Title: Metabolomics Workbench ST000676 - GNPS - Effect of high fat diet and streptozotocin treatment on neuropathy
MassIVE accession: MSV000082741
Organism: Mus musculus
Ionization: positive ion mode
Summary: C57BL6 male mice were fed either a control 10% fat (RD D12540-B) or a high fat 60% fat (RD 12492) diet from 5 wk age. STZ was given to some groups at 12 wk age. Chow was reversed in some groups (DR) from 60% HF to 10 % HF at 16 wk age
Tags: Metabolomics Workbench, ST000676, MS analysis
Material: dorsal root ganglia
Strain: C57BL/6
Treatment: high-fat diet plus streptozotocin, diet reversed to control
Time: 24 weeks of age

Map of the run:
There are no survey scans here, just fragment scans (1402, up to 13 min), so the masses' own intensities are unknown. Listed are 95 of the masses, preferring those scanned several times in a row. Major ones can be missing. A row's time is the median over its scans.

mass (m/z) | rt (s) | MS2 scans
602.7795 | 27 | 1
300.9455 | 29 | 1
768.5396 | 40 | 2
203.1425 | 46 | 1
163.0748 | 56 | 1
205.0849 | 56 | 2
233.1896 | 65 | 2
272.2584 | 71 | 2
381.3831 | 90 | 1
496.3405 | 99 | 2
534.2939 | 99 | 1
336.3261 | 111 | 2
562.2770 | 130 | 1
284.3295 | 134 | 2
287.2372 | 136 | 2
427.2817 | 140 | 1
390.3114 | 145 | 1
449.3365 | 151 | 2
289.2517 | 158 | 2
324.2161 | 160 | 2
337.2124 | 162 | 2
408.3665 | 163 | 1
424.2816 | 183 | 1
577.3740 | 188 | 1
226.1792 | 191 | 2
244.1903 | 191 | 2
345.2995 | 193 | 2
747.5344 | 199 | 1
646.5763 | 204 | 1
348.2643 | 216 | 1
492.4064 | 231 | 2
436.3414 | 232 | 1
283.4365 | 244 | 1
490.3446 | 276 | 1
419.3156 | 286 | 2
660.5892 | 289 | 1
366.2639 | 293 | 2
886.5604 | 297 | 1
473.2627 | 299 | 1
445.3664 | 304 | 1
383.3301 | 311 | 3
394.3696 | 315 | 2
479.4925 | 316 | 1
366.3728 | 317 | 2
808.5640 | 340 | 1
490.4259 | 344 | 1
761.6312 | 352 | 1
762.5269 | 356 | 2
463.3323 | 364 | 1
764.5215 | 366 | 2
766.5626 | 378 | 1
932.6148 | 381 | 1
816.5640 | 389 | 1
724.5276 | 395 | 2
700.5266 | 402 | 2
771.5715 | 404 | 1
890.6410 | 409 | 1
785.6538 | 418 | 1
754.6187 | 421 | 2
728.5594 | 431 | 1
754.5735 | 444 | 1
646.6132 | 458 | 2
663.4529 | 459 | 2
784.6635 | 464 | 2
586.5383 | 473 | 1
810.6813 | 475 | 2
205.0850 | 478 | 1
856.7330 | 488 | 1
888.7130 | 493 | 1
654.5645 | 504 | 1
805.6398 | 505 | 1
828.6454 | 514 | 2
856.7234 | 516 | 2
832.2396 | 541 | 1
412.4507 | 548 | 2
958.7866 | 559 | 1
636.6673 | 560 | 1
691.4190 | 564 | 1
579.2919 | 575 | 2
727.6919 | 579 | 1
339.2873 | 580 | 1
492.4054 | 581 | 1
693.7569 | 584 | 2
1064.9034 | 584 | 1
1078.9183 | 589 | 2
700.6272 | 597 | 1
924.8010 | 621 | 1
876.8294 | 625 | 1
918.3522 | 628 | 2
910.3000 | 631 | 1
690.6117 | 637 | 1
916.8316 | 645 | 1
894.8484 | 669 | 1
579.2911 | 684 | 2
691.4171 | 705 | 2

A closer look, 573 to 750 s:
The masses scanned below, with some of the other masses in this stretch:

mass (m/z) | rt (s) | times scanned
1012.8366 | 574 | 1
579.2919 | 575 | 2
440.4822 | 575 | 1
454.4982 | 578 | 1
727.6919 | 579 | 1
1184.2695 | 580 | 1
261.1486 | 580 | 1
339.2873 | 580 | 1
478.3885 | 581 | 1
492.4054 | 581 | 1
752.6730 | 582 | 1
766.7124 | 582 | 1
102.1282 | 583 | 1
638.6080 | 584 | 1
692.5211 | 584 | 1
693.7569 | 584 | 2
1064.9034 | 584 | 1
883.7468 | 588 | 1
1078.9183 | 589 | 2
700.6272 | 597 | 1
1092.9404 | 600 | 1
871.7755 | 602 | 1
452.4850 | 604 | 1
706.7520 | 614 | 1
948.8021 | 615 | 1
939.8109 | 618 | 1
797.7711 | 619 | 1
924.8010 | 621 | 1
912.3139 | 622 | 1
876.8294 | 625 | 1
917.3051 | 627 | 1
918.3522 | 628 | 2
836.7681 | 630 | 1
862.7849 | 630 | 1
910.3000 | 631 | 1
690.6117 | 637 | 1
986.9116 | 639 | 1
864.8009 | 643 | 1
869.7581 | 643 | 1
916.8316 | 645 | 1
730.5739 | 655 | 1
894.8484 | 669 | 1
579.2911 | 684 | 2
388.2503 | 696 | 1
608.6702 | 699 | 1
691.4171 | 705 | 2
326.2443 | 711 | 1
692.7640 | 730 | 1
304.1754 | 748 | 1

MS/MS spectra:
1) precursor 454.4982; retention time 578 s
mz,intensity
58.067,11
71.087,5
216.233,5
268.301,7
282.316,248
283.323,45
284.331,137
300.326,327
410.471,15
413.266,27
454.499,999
Ion C30H64NO+, likely [M]+ of C30H64NO; structure open. Confidence 0.78.
Fragment ions:
- m/z 282.316 C19H40N+
- m/z 284.331 C19H42N+
- m/z 300.326 C19H42NO+
- m/z 410.471 C28H60N+
- m/z 454.499 C30H64NO+ (precursor)

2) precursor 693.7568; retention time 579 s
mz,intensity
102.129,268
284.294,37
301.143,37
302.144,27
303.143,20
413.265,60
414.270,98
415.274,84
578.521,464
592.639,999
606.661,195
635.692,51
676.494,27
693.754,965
Likely inorganic or metal-containing ion. A better scan would help confirm this. Confidence 0.75.

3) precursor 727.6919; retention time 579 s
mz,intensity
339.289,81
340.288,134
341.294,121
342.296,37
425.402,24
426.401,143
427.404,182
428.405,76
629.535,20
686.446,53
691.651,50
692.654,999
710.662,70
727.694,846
Best ion formula, uncertain: C44H91N2O5+. Another ion of the same compound would help confirm this. Confidence 0.57.
Fragment ions:
- m/z 339.289 C21H39O3+
- m/z 341.294 C23H37N2+
- m/z 692.654 C44H86NO4+
- m/z 710.662 C44H88NO5+
- m/z 727.694 C44H91N2O5+ (precursor)

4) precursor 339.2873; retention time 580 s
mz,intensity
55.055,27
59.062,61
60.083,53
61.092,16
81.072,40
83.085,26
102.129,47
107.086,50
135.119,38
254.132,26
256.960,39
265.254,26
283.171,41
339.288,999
Fragments with one fitting formula: 107.086 C8H11+, 83.085 C6H11+, 55.055 C4H7+. No confident formula. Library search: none.

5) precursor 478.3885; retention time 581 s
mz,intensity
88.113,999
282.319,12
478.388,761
Best ion formula, uncertain: C29H52NO4+. A better scan would help confirm this.

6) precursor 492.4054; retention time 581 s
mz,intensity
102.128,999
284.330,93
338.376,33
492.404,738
Best ion formula, uncertain: C30H54NO4+. Confidence 0.84.
Fragment ions:
- m/z 102.128 C6H16N+
- m/z 284.330 C19H42N+
- m/z 492.404 C30H54NO4+ (precursor)

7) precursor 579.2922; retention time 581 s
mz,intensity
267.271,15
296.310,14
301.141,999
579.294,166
Composition C32H44NaO8+; not identified further. A better scan would help confirm this. Confidence 0.93.

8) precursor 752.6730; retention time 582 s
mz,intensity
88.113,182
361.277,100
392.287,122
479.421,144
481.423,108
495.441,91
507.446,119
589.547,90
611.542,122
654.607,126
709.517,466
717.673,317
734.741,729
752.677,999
Best ion formula, uncertain: C46H90NO6+.

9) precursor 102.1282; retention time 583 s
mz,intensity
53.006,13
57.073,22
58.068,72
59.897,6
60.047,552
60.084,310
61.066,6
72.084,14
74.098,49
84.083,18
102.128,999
Best ion formula, uncertain: C6H16N+.

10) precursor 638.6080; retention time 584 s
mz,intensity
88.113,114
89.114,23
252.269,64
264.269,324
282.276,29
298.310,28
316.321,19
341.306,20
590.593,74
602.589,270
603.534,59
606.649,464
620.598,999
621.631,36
Likely inorganic or metal-containing ion. Confidence 0.80.

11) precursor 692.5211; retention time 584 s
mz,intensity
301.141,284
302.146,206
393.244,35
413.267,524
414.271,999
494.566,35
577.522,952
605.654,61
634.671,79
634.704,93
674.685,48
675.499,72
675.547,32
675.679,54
Best ion formula, uncertain: C37H75NO8P+. Confidence 0.82. Likely class: Glycerophospholipids.
Fragment ions:
- m/z 413.267 C19H42O7P+
- m/z 675.499 C37H72O8P+

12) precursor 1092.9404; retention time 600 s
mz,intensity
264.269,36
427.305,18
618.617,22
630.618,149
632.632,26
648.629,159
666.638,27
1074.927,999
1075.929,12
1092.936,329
Ion C66H126NO10+, likely [M+H]+ of C66H125NO10; structure open. Confidence 0.99. Likely class: Sphingolipids.
Structure candidates for C66H125NO10 [M+H]+, most likely first:
- CCCCCCC=CCCCCCCCCCC(=O)OC1C(OCC(NC(=O)C(O)CCCCCCCCCCCCCCCCCCCCCC)C(O)C=CCCCCCCCCCCCCC)OC(CO)C(O)C1O, p=15%
- something else, p=85%
Fragment ions:
- m/z 630.618 C42H80NO2+
- m/z 648.629 C42H82NO3+
- m/z 1074.927 C66H124NO9+
- m/z 1092.936 C66H126NO10+ (precursor)

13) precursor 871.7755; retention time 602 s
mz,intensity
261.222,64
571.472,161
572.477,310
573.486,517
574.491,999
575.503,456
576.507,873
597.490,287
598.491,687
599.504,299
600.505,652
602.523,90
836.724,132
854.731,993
Best ion formula, uncertain: C56H103O6+. Another ion of the same compound would help confirm this.

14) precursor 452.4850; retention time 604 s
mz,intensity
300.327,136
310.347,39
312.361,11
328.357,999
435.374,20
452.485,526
Best ion formula, uncertain: C30H62NO+. A better scan would help confirm this. Confidence 0.80.
Fragment ions:
- m/z 300.327 C19H42NO+
- m/z 328.357 C21H46NO+
- m/z 452.485 C30H62NO+ (precursor)

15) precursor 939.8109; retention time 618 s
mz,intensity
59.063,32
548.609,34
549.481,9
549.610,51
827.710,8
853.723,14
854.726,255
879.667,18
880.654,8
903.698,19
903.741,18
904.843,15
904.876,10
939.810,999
Best ion formula, uncertain: C59H107N2O6+. Another ion of the same compound would help confirm this. Confidence 0.82.
Fragment ions:
- m/z 549.610 C37H77N2+
- m/z 853.723 C55H97O6+
- m/z 854.726 C54H96NO6+
- m/z 939.810 C59H107N2O6+ (precursor)

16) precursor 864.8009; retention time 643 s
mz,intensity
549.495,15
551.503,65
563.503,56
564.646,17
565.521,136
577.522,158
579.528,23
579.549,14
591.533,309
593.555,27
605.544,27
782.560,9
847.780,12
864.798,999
triacylglycerol; TG 51:1; C54H102O6; [M+NH4]+.
Fragment ions:
- m/z 551.503 C35H67O4+
- m/z 563.503 C36H67O4+
- m/z 564.646 C39H82N+
- m/z 565.521 C36H69O4+
- m/z 577.522 C37H69O4+
- m/z 591.533 C38H71O4+
- m/z 864.798 C54H106NO6+ (precursor)

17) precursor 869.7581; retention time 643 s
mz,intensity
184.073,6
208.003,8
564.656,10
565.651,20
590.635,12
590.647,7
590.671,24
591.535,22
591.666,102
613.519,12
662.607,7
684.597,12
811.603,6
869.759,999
Comes out with scan 16, and together they fit one molecule, C54H102O6, as [M+NH4]+ there and [M+Na]+ here. So this ion is probably C54H102NaO6+.

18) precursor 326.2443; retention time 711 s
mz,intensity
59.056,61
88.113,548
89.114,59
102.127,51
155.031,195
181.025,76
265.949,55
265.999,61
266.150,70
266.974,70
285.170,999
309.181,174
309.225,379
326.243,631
Fragments with one fitting formula: 102.127 C6H16N+, 88.113 C5H14N+. No confident formula. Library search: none.

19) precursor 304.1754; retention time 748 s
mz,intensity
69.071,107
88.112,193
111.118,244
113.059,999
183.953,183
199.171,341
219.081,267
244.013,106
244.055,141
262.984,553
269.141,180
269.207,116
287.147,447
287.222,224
Best ion formula, uncertain: C14H26NO6+.

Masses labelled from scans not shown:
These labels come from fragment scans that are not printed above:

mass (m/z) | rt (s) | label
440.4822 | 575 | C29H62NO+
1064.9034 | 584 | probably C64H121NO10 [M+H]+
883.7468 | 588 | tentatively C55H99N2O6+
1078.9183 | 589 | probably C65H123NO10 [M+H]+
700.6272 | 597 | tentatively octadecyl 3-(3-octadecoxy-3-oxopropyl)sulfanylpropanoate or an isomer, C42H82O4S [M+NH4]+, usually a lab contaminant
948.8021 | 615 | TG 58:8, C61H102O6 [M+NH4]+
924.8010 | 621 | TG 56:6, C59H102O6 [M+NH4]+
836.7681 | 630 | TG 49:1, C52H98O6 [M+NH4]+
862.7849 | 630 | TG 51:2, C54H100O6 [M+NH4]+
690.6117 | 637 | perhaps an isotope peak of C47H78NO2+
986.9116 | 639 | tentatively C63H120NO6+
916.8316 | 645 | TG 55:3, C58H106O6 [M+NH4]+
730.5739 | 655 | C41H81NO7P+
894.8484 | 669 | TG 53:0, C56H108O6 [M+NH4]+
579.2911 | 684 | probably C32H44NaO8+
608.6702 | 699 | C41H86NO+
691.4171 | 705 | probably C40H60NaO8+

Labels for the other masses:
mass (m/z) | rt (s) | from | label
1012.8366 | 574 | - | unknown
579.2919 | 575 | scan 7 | probably C32H44NaO8+
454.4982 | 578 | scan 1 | probably C30H64NO [M]+
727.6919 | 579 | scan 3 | tentatively C44H91N2O5+
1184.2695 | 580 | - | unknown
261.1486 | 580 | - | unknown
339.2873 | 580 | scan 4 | unknown
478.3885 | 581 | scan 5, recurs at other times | tentatively C29H52NO4+ (perhaps background, or a peak's tail)
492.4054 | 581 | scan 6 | tentatively C30H54NO4+
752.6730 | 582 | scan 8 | tentatively C46H90NO6+
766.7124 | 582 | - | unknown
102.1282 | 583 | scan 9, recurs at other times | tentatively C6H16N+ (perhaps background, or a peak's tail)
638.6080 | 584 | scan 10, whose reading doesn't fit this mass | unknown
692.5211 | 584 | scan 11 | tentatively C37H75NO8P+
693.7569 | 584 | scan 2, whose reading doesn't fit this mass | unknown
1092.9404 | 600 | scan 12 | probably C66H125NO10 [M+H]+
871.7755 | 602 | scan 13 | tentatively C56H103O6+
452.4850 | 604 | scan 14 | tentatively C30H62NO+
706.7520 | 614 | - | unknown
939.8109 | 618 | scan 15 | tentatively C59H107N2O6+
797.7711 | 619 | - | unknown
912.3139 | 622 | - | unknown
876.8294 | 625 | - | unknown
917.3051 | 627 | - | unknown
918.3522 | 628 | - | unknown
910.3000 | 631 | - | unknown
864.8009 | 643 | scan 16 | TG 51:1, C54H102O6 [M+NH4]+
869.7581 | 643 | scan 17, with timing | probably [M+Na]+ of the molecule that gives 864.8009 (TG 51:1)
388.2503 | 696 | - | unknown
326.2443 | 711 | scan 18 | unknown
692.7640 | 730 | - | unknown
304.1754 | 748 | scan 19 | tentatively C14H26NO6+

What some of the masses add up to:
- At 643 s, 2 masses probably come from one molecule, TG 51:1 (C54H102O6): 864.8009 [M+NH4]+ and 869.7581 [M+Na]+.